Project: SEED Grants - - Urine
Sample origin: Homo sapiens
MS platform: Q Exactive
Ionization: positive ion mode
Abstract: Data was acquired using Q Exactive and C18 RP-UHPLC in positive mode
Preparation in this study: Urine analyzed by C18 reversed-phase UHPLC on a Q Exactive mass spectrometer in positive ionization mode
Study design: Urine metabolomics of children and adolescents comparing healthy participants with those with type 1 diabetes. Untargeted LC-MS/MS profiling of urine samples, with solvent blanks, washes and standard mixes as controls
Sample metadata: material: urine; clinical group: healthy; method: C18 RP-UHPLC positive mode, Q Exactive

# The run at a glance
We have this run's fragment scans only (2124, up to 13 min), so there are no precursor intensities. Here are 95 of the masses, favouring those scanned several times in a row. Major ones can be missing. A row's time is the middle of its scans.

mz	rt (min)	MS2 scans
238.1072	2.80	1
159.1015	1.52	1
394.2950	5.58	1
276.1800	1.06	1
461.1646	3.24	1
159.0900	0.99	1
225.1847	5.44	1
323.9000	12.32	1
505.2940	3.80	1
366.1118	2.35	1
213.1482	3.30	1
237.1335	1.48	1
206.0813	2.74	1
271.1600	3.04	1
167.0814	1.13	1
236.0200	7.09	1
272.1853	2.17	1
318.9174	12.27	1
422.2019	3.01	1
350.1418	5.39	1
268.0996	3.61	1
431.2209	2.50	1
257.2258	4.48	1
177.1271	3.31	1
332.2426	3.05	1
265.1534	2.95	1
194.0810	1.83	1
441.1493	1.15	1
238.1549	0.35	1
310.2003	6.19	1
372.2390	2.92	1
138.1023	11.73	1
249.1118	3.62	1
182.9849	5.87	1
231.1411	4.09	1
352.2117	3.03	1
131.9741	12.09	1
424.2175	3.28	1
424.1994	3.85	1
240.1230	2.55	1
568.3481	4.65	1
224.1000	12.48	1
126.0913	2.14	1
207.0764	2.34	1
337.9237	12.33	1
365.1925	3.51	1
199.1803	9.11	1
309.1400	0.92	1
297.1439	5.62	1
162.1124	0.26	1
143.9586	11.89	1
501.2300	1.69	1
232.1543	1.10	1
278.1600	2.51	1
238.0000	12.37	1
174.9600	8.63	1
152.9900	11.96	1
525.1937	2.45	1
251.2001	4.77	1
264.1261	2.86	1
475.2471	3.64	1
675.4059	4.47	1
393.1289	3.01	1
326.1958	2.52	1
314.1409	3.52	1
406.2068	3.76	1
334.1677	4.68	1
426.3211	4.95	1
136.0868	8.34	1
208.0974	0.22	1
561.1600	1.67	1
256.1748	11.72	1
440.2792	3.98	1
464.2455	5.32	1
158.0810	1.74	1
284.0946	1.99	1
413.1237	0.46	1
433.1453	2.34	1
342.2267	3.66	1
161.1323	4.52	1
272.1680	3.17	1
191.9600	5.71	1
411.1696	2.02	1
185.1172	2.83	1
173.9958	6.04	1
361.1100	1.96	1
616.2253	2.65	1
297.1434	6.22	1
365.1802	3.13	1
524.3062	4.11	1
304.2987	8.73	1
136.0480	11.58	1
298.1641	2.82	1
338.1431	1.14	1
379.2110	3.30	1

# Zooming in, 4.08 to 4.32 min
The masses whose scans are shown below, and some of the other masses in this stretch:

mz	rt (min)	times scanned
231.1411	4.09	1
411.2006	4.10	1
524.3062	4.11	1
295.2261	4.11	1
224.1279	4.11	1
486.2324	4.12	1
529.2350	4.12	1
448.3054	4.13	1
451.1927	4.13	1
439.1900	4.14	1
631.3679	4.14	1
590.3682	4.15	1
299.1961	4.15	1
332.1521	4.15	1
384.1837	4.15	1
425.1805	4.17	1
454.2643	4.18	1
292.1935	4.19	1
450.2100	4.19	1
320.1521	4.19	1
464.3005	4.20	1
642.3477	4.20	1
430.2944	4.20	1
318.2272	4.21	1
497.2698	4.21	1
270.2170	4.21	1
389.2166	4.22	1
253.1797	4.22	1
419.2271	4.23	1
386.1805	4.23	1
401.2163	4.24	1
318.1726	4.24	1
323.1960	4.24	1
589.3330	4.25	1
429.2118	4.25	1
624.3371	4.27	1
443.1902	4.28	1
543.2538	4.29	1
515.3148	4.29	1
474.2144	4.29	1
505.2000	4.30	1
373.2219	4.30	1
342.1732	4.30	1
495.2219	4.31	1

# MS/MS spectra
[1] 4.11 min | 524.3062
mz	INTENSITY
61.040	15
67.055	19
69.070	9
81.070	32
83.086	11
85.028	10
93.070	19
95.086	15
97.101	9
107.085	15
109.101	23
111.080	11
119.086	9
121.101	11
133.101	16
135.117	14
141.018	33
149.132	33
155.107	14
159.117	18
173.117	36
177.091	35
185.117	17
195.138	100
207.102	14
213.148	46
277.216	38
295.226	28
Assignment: C24H46NO11+; most likely C24H42O11 as [M+NH4]+. No structure assigned. Estimated probability 0.97.
Peak assignments: 295.226 C18H31O3+; 277.216 C18H29O2+; 213.148 C12H21O3+; 207.102 C12H15O3+; 195.138 C12H19O2+; 185.117 C10H17O3+; 177.091 C11H13O2+; 173.117 C9H17O3+; 159.117 C12H15+; 155.107 C9H15O2+; 149.132 C11H17+; 141.018 C6H5O4+; 135.117 C10H15+; 133.101 C10H13+; 121.101 C9H13+; 119.086 C9H11+; 111.080 C7H11O+; 109.101 C8H13+; 107.085 C8H11+; 97.101 C7H13+; 95.086 C7H11+; 93.070 C7H9+; 85.028 C4H5O2+; 83.086 C6H11+; 81.070 C6H9+; 69.070 C5H9+; 67.055 C5H7+

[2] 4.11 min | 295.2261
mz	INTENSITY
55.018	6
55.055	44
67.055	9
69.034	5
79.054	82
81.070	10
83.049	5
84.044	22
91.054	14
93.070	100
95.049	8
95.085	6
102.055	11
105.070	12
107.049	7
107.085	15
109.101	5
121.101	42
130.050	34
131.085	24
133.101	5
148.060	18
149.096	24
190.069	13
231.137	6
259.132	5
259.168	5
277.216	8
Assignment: Ion formula C18H31O3+; adduct and structure open. Estimated probability 0.99.
Peak assignments: 277.216 C18H29O2+ loss of H2O; 149.096 C10H13O+ loss of C8H18O2; 133.101 C10H13+ loss of C8H18O3; 131.085 C10H11+; 121.101 C9H13+ loss of C9H18O3; 109.101 C8H13+ loss of C10H18O3; 107.085 C8H11+ loss of C10H20O3; 107.049 C7H7O+ loss of C11H24O2; 105.070 C8H9+ loss of C10H22O3; 95.085 C7H11+; 95.049 C6H7O+; 93.070 C7H9+; 91.054 C7H7+; 83.049 C5H7O+; 81.070 C6H9+; 79.054 C6H7+; 69.034 C4H5O+; 67.055 C5H7+; 55.055 C4H7+; 55.018 C3H3O+

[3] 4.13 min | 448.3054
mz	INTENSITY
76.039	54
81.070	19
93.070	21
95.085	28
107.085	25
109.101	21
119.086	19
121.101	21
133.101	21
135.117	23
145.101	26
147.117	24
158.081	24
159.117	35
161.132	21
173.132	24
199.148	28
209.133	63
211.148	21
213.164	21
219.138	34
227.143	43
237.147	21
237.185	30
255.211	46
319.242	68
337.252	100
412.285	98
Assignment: [M+H-H2O]+, C26H43NO6, CC(CCC(=O)NCC(=O)O)C1CCC2C3C(O)CC4CC(O)CCC4(C)C3CC(O)C12C, glycocholic acid [level 2]. Belongs to Lipids and lipid-like molecules / Steroids and steroid derivatives.
Peak assignments: 412.285 C26H38NO3+ loss of 2 H2O; 337.252 C24H33O+; 319.242 C24H31+; 227.143 C16H19O+; 213.164 C16H21+; 211.148 C16H19+; 209.133 C16H17+; 199.148 C15H19+; 173.132 C13H17+; 161.132 C12H17+; 159.117 C12H15+; 158.081 C7H12NO3+ (piece *C(C)CCC(=O)NCC(=O)O); 147.117 C11H15+; 145.101 C11H13+; 135.117 C10H15+; 133.101 C10H13+; 121.101 C9H13+; 119.086 C9H11+; 109.101 C8H13+; 107.085 C8H11+; 95.085 C7H11+; 93.070 C7H9+; 81.070 C6H9+; 76.039 C2H6NO2+

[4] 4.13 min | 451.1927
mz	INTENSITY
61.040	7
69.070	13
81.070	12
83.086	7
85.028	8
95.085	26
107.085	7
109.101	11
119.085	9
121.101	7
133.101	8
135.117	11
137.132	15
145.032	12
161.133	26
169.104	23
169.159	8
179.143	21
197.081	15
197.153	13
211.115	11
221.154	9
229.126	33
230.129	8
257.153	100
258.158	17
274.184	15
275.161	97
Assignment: C21H32NaO9+; most likely C21H32O9 as [M+Na]+. No structure assigned. Estimated probability 0.93.
Peak assignments: 275.161 C15H24NaO3+ loss of C6H8O6; 257.153 C17H21O2+; 221.154 C14H21O2+; 197.153 C12H21O2+; 197.081 C10H13O4+; 179.143 C12H19O+; 169.159 C11H21O+; 161.133 C12H17+; 137.132 C10H17+; 135.117 C10H15+; 133.101 C10H13+; 121.101 C9H13+; 119.085 C9H11+; 109.101 C8H13+; 107.085 C8H11+; 95.085 C7H11+; 85.028 C4H5O2+; 83.086 C6H11+; 81.070 C6H9+; 69.070 C5H9+

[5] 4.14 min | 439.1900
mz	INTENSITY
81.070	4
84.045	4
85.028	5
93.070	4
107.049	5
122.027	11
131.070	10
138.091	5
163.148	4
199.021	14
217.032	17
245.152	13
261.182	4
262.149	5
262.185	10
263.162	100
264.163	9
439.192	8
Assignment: C20H32NaO9+; most likely C20H32O9 as [M+Na]+. No structure assigned. Estimated probability 0.97.
Peak assignments: 439.192 C20H32NaO9+ precursor; 263.162 C14H24NaO3+ loss of C6H8O6; 245.152 C14H22NaO2+ loss of C6H10O7; 217.032 C6H10NaO7+; 199.021 C6H8NaO6+; 131.070 C6H11O3+; 107.049 C7H7O+; 85.028 C4H5O2+

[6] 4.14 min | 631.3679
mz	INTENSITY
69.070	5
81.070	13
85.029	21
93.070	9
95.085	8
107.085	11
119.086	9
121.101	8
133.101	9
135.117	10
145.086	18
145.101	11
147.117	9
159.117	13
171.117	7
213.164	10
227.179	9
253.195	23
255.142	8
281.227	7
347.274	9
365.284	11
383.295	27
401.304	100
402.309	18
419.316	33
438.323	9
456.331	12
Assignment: C32H55O12+; most likely C32H54O12 as [M+H]+. No structure assigned. Estimated probability 0.92. Class: Steroids and steroid derivatives.
Peak assignments: 419.316 C26H43O4+; 401.304 C26H41O3+; 281.227 C21H29+; 253.195 C19H25+; 227.179 C17H23+; 213.164 C16H21+; 171.117 C13H15+; 159.117 C12H15+; 147.117 C11H15+; 145.101 C11H13+; 145.086 C7H13O3+; 135.117 C10H15+; 133.101 C10H13+; 121.101 C9H13+; 119.086 C9H11+; 107.085 C8H11+; 95.085 C7H11+; 93.070 C7H9+; 85.029 C4H5O2+; 81.070 C6H9+; 69.070 C5H9+

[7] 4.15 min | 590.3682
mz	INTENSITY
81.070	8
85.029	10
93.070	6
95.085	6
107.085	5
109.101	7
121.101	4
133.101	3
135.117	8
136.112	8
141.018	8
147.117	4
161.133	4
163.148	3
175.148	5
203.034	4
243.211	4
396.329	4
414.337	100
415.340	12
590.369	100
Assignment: C33H52NO8+; most likely C33H51NO8 as [M+H]+. No structure assigned. Estimated probability 0.91. Class: Steroids and steroid derivatives.
Peak assignments: 590.369 C33H52NO8+ precursor; 414.337 C27H44NO2+ loss of C6H8O6; 203.034 C11H7O4+; 175.148 C13H19+; 161.133 C12H17+; 141.018 C6H5O4+; 136.112 C9H14N+; 135.117 C10H15+; 109.101 C8H13+; 107.085 C8H11+; 95.085 C7H11+; 93.070 C7H9+; 85.029 C4H5O2+; 81.070 C6H9+

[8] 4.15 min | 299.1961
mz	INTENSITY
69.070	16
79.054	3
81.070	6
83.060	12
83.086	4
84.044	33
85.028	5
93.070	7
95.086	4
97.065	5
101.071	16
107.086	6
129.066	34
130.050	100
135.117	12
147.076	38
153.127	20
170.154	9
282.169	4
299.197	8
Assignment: Ion formula C15H27N2O4+; adduct and structure open. Estimated probability 1.00. Class: Carboxylic acids and derivatives.
Peak assignments: 299.197 C15H27N2O4+ precursor; 170.154 C10H20NO+ loss of C5H7NO3; 153.127 C10H17O+ loss of C5H10N2O3; 147.076 C5H11N2O3+ loss of C10H16O; 135.117 C10H15+ loss of C5H12N2O4; 130.050 C5H8NO3+ loss of C10H19NO; 129.066 C5H9N2O2+ loss of C10H18O2; 107.086 C8H11+ loss of C7H16N2O4; 101.071 C4H9N2O+ loss of C11H18O3; 97.065 C6H9O+; 95.086 C7H11+; 93.070 C7H9+; 85.028 C4H5O2+; 84.044 C4H6NO+; 83.086 C6H11+; 83.060 C4H7N2+; 81.070 C6H9+; 69.070 C5H9+

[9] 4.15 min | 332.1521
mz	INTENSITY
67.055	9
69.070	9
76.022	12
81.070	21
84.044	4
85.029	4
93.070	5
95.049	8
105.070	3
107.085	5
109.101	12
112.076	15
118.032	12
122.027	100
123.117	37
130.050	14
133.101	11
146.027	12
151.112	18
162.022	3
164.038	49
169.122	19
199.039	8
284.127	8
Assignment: C15H26NO5S+; most likely C15H25NO5S as [M+H]+. No structure assigned. Estimated probability 0.86.
Peak assignments: 169.122 C10H17O2+ loss of C5H9NO3S; 164.038 C5H10NO3S+ loss of C10H16O2; 151.112 C10H15O+ loss of C5H11NO4S; 146.027 C5H8NO2S+ loss of C10H18O3; 133.101 C10H13+ loss of C5H13NO5S; 130.050 C5H8NO3+; 123.117 C9H15+; 122.027 C3H8NO2S+; 118.032 C4H8NOS+; 112.076 C6H10NO+; 109.101 C8H13+; 107.085 C8H11+; 95.049 C6H7O+; 93.070 C7H9+; 84.044 C4H6NO+; 81.070 C6H9+; 76.022 C2H6NS+; 69.070 C5H9+; 67.055 C5H7+

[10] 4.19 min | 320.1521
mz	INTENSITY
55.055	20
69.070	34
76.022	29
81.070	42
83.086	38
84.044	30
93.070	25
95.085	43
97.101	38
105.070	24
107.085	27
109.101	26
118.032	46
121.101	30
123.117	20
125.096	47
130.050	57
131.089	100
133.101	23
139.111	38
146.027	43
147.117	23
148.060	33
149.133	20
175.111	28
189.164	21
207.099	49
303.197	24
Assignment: Best ion formula, uncertain: C14H26NO5S+. Estimated probability 0.50.
Ranked candidates for C14H25NO5S [M+H]+: 0.07 CCCCCC(CC(=O)NC(CCC(=O)O)C(=O)O)SC (in silico); 0.03 CCCCCC1OC(O)CC1SCC(NC(C)=O)C(=O)O; 0.90 other
Peak assignments: 175.111 C12H15O+; 149.133 C11H17+ loss of C3H9NO5S; 148.060 C5H10NO4+ loss of C9H16OS; 147.117 C11H15+; 146.027 C5H8NO2S+ loss of C9H18O3; 139.111 C9H15O+ loss of C5H11NO4S; 133.101 C10H13+; 131.089 C7H15S+ loss of C7H11NO5; 130.050 C5H8NO3+ loss of C9H18O2S; 125.096 C8H13O+ loss of C6H13NO4S; 123.117 C9H15+ loss of C5H11NO5S; 121.101 C9H13+ loss of C5H13NO5S; 118.032 C4H8NOS+; 109.101 C8H13+; 107.085 C8H11+; 105.070 C8H9+; 97.101 C7H13+; 95.085 C7H11+; 93.070 C7H9+; 84.044 C4H6NO+; 83.086 C6H11+; 81.070 C6H9+; 76.022 C2H6NS+; 69.070 C5H9+; 55.055 C4H7+

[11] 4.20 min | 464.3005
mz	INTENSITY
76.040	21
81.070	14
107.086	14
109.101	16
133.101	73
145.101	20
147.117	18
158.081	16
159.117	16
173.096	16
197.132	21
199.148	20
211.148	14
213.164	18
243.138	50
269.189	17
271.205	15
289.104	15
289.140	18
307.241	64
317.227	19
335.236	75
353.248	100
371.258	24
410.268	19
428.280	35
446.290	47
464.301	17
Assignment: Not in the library, but it fragments like a known compound (CC(CCC(=O)OCCN)C1CCC2C3C(O)CC4CC(O)CCC4(C)C3CC(=O)C12C) offset by +13.9793 = +O -H2. 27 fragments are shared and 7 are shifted. That gives C26H41NO6 ([M+H]+). Reads as CH2 oxidized to a carbonyl. The scaffold is a hypothesis.
Peak assignments: 464.301 C26H42NO6+ precursor; 446.290 C26H40NO5+ loss of H2O; 428.280 C26H38NO4+ loss of 2 H2O; 410.268 C26H36NO3+ loss of 3 H2O; 371.258 C24H35O3+ loss of C2H7NO3; 353.248 C24H33O2+; 335.236 C24H31O+; 317.227 C24H29+; 307.241 C23H31+; 243.138 C16H19O2+; 213.164 C16H21+; 211.148 C16H19+; 199.148 C15H19+; 197.132 C15H17+; 173.096 C12H13O+; 159.117 C12H15+; 158.081 C7H12NO3+; 147.117 C11H15+; 133.101 C10H13+; 109.101 C8H13+; 107.086 C8H11+; 76.040 C2H6NO2+

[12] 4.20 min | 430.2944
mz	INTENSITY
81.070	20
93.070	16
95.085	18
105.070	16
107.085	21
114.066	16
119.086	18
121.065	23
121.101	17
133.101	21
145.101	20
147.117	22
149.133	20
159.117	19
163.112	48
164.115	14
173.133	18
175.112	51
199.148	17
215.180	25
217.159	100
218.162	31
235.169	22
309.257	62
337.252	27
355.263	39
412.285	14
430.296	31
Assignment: Appears at about the same time as scan 3, and the two masses fit one molecule, C26H43NO6, as [M+H-H2O]+ there and [M+H-2H2O]+ here. The ion is then C26H40NO4+.
Peak assignments: 430.296 C26H40NO4+ precursor; 412.285 C26H38NO3+ loss of H2O; 355.263 C24H35O2+ loss of C2H5NO2; 337.252 C24H33O+ loss of C2H7NO3; 309.257 C23H33+ loss of C3H7NO4; 235.169 C15H23O2+ loss of C11H17NO2; 217.159 C15H21O+; 215.180 C16H23+; 199.148 C15H19+; 175.112 C12H15O+; 173.133 C13H17+; 163.112 C11H15O+; 159.117 C12H15+; 149.133 C11H17+; 147.117 C11H15+; 145.101 C11H13+; 133.101 C10H13+; 121.101 C9H13+; 121.065 C8H9O+; 119.086 C9H11+; 107.085 C8H11+; 105.070 C8H9+; 95.085 C7H11+; 93.070 C7H9+; 81.070 C6H9+

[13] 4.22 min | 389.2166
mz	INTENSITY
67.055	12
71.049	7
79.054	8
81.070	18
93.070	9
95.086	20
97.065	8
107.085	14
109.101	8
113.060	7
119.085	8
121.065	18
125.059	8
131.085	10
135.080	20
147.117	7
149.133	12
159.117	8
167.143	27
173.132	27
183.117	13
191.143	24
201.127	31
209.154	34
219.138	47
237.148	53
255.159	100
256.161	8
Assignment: C19H33O8+; most likely C19H32O8 as [M+H]+. No structure assigned. Estimated probability 0.97.
Peak assignments: 255.159 C14H23O4+ loss of C5H10O4; 237.148 C14H21O3+ loss of C5H12O5; 209.154 C13H21O2+ loss of C6H12O6; 201.127 C14H17O+; 191.143 C13H19O+ loss of C6H14O7; 183.117 C14H15+; 173.132 C13H17+; 167.143 C11H19O+; 159.117 C12H15+; 149.133 C11H17+; 147.117 C11H15+; 135.080 C9H11O+; 131.085 C10H11+; 125.059 C7H9O2+; 121.065 C8H9O+; 119.085 C9H11+; 113.060 C6H9O2+; 109.101 C8H13+; 107.085 C8H11+; 97.065 C6H9O+; 95.086 C7H11+; 93.070 C7H9+; 81.070 C6H9+; 79.054 C6H7+; 71.049 C4H7O+; 67.055 C5H7+

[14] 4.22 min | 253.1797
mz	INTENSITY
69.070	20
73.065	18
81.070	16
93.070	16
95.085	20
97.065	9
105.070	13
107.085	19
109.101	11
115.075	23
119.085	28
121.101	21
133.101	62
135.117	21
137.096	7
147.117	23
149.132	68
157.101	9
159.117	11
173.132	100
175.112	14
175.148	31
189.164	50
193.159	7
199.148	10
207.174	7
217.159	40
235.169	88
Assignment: Level 3: related to the [M+H]+ ion of parthenolide, C=C1C(=O)OC2C1CCC(C)=CCCC1(C)OC21, with +H4 (+4.0313 Da). 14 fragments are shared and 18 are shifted. That gives C15H24O3 ([M+H]+). The link is tentative.
Peak assignments: 235.169 C15H23O2+ loss of H2O; 217.159 C15H21O+ loss of 2 H2O; 207.174 C14H23O+ loss of CH2O2; 199.148 C15H19+ loss of 3 H2O; 193.159 C13H21O+ loss of C2H4O2; 189.164 C14H21+ loss of CH2O2 + H2O; 175.148 C13H19+ loss of C2H6O3; 175.112 C12H15O+; 159.117 C12H15+; 157.101 C12H13+; 149.132 C11H17+ loss of C4H8O3; 147.117 C11H15+ loss of C4H10O3; 137.096 C9H13O+ loss of C6H12O2; 135.117 C10H15+ loss of C5H10O3; 133.101 C10H13+ loss of C5H12O3; 121.101 C9H13+ loss of C6H12O3; 119.085 C9H11+ loss of C6H14O3; 109.101 C8H13+ loss of C7H12O3; 107.085 C8H11+ loss of C7H14O3; 105.070 C8H9+ loss of C7H16O3; 95.085 C7H11+ loss of C8H14O3; 93.070 C7H9+ loss of C8H16O3; 81.070 C6H9+ loss of C9H16O3; 69.070 C5H9+ loss of C10H16O3

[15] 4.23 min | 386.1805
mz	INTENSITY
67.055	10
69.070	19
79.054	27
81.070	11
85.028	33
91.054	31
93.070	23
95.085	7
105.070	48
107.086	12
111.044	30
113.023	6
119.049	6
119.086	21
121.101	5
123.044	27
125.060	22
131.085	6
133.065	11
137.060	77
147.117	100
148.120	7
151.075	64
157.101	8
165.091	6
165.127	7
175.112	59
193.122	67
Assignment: C18H28NO8+; most likely C18H24O8 as [M+NH4]+. No structure assigned. Estimated probability 0.96. Class: Organooxygen compounds.
Peak assignments: 193.122 C12H17O2+ loss of C6H11NO6; 175.112 C12H15O+; 165.127 C11H17O+; 165.091 C10H13O2+; 157.101 C12H13+; 151.075 C9H11O2+; 147.117 C11H15+; 137.060 C8H9O2+; 133.065 C9H9O+; 131.085 C10H11+; 125.060 C7H9O2+; 123.044 C7H7O2+; 121.101 C9H13+; 119.086 C9H11+; 119.049 C8H7O+; 113.023 C5H5O3+; 111.044 C6H7O2+; 107.086 C8H11+; 105.070 C8H9+; 95.085 C7H11+; 93.070 C7H9+; 91.054 C7H7+; 85.028 C4H5O2+; 81.070 C6H9+; 79.054 C6H7+; 69.070 C5H9+; 67.055 C5H7+

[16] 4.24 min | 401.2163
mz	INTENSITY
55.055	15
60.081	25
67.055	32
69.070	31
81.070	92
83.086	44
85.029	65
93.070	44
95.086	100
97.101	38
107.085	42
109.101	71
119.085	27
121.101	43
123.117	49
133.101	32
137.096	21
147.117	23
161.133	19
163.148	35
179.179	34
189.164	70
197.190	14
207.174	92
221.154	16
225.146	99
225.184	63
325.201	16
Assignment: Ion formula C20H33O8+; adduct and structure open. Estimated probability 0.91.
Peak assignments: 325.201 C18H29O5+ loss of C2H4O3; 225.184 C14H25O2+ loss of C6H8O6; 221.154 C14H21O2+ loss of C6H12O6; 207.174 C14H23O+ loss of C6H10O7; 197.190 C13H25O+; 189.164 C14H21+; 179.179 C13H23+; 163.148 C12H19+; 161.133 C12H17+; 147.117 C11H15+; 137.096 C9H13O+; 133.101 C10H13+; 123.117 C9H15+; 121.101 C9H13+; 119.085 C9H11+; 109.101 C8H13+; 107.085 C8H11+; 97.101 C7H13+; 95.086 C7H11+; 93.070 C7H9+; 85.029 C4H5O2+; 83.086 C6H11+; 81.070 C6H9+; 69.070 C5H9+; 67.055 C5H7+; 55.055 C4H7+

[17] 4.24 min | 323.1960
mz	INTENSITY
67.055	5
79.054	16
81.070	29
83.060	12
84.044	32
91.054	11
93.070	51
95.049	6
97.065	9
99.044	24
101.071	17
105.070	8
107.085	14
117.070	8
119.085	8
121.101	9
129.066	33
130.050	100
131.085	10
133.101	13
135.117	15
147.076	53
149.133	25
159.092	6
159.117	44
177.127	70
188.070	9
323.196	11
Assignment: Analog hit: FA 11:2 amide of glutamine | [M+H]+ | delta +12.0000 | +C. (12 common, 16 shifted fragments) Ion C17H27N2O4+, neutral C17H26N2O4. Treat the relationship as a lead only.
Peak assignments: 323.196 C17H27N2O4+ precursor; 177.127 C12H17O+ loss of C5H10N2O3; 159.117 C12H15+ loss of C5H12N2O4; 149.133 C11H17+ loss of C6H10N2O4; 147.076 C5H11N2O3+ loss of C12H16O; 135.117 C10H15+ loss of C7H12N2O4; 133.101 C10H13+ loss of C7H14N2O4; 131.085 C10H11+ loss of C7H16N2O4; 130.050 C5H8NO3+ loss of C12H19NO; 129.066 C5H9N2O2+ loss of C12H18O2; 121.101 C9H13+; 119.085 C9H11+; 117.070 C9H9+; 107.085 C8H11+; 105.070 C8H9+; 101.071 C4H9N2O+; 97.065 C6H9O+; 93.070 C7H9+; 91.054 C7H7+; 84.044 C4H6NO+; 83.060 C4H7N2+; 81.070 C6H9+; 79.054 C6H7+

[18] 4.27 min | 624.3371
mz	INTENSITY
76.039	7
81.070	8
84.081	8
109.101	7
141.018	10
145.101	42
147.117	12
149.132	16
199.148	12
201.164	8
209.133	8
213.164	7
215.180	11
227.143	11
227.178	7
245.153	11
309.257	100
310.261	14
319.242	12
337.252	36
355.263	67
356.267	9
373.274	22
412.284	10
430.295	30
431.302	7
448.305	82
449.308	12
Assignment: C32H50NO11+; most likely C32H49NO11 as [M+H]+. No structure assigned. Estimated probability 0.94. Class: Steroids and steroid derivatives.
Peak assignments: 448.305 C26H42NO5+ loss of C6H8O6; 431.302 C23H43O7+ loss of C9H7NO4; 430.295 C26H40NO4+ loss of C6H10O7; 412.284 C26H38NO3+; 373.274 C24H37O3+; 355.263 C24H35O2+; 337.252 C24H33O+; 319.242 C24H31+; 309.257 C23H33+; 245.153 C16H21O2+; 227.178 C17H23+; 227.143 C16H19O+; 215.180 C16H23+; 213.164 C16H21+; 209.133 C16H17+; 201.164 C15H21+; 199.148 C15H19+; 149.132 C11H17+; 147.117 C11H15+; 145.101 C11H13+; 141.018 C6H5O4+; 109.101 C8H13+; 84.081 C5H10N+; 81.070 C6H9+; 76.039 C2H6NO2+

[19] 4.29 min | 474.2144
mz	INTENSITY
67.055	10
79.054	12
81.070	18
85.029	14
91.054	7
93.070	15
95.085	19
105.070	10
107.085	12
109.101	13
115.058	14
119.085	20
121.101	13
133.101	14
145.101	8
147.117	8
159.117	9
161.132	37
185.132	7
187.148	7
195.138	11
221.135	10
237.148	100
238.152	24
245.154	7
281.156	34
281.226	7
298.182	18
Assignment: Neutral losses: C6H8O6 to 298.182. By mass alone: 161.132 C12H17+, 159.117 C12H15+, 147.117 C11H15+, 145.101 C11H13+, 133.101 C10H13+, 121.101 C9H13+, 119.085 C9H11+, 109.101 C8H13+, 107.085 C8H11+, 105.070 C8H9+, 95.085 C7H11+, 93.070 C7H9+, 91.054 C7H7+, 85.029 C4H5O2+, 81.070 C6H9+, 79.054 C6H7+, 67.055 C5H7+. Ranked ion formulas (unconfirmed): C22H36NO8S+ 0.33.

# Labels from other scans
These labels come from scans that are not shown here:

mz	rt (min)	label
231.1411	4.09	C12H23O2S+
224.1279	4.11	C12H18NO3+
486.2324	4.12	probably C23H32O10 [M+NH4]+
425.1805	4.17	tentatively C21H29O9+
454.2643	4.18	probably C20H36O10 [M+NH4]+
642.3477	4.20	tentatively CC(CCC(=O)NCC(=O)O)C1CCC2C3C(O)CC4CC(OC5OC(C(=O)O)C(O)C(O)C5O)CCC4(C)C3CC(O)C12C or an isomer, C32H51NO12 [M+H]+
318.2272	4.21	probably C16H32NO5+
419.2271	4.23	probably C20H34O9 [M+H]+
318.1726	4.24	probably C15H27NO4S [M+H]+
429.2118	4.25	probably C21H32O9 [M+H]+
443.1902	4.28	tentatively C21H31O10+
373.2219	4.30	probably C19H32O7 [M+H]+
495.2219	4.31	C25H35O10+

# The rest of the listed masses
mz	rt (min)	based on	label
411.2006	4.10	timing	probably [M+H-H2O]+ of the molecule that gives 451.1927 (C21H32O9)
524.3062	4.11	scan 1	probably C24H42O11 [M+NH4]+
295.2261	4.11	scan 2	C18H31O3+
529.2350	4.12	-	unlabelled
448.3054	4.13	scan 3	putatively glycocholic acid, C26H43NO6 [M+H-H2O]+
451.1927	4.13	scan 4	probably C21H32O9 [M+Na]+
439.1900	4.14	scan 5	probably C20H32O9 [M+Na]+
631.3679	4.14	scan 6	probably C32H54O12 [M+H]+
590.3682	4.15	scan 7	probably C33H51NO8 [M+H]+
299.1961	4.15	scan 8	C15H27N2O4+
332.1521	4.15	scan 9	probably C15H25NO5S [M+H]+
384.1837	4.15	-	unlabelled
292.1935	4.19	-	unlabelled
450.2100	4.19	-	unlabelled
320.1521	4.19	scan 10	tentatively C14H26NO5S+
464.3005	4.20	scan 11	probably C26H41NO6 [M+H]+
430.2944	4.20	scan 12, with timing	probably [M+H-2H2O]+ of the molecule that gives 448.3054 (putatively glycocholic acid)
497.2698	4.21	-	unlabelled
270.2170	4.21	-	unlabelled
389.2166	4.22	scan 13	probably C19H32O8 [M+H]+
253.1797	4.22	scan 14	probably C15H24O3 [M+H]+
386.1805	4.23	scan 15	probably C18H24O8 [M+NH4]+
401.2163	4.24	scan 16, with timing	probably [M+H-H2O]+ of the molecule that gives 419.2271 (C20H34O9)
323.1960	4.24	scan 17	probably C17H26N2O4 [M+H]+
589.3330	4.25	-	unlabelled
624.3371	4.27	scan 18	probably C32H49NO11 [M+H]+
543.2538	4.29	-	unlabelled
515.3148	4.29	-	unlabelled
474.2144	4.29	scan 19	unlabelled
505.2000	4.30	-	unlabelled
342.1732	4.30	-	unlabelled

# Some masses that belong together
- At 4.13 min, 2 masses probably come from one molecule, putatively glycocholic acid (C26H43NO6): 448.3054 [M+H-H2O]+ and 430.2944 [M+H-2H2O]+.
- At 4.13 min, 2 masses probably come from one molecule, C21H32O9: 451.1927 [M+Na]+ and 411.2006 [M+H-H2O]+.
- At 4.23 min, 2 masses probably come from one molecule, C20H34O9: 419.2271 [M+H]+ and 401.2163 [M+H-H2O]+.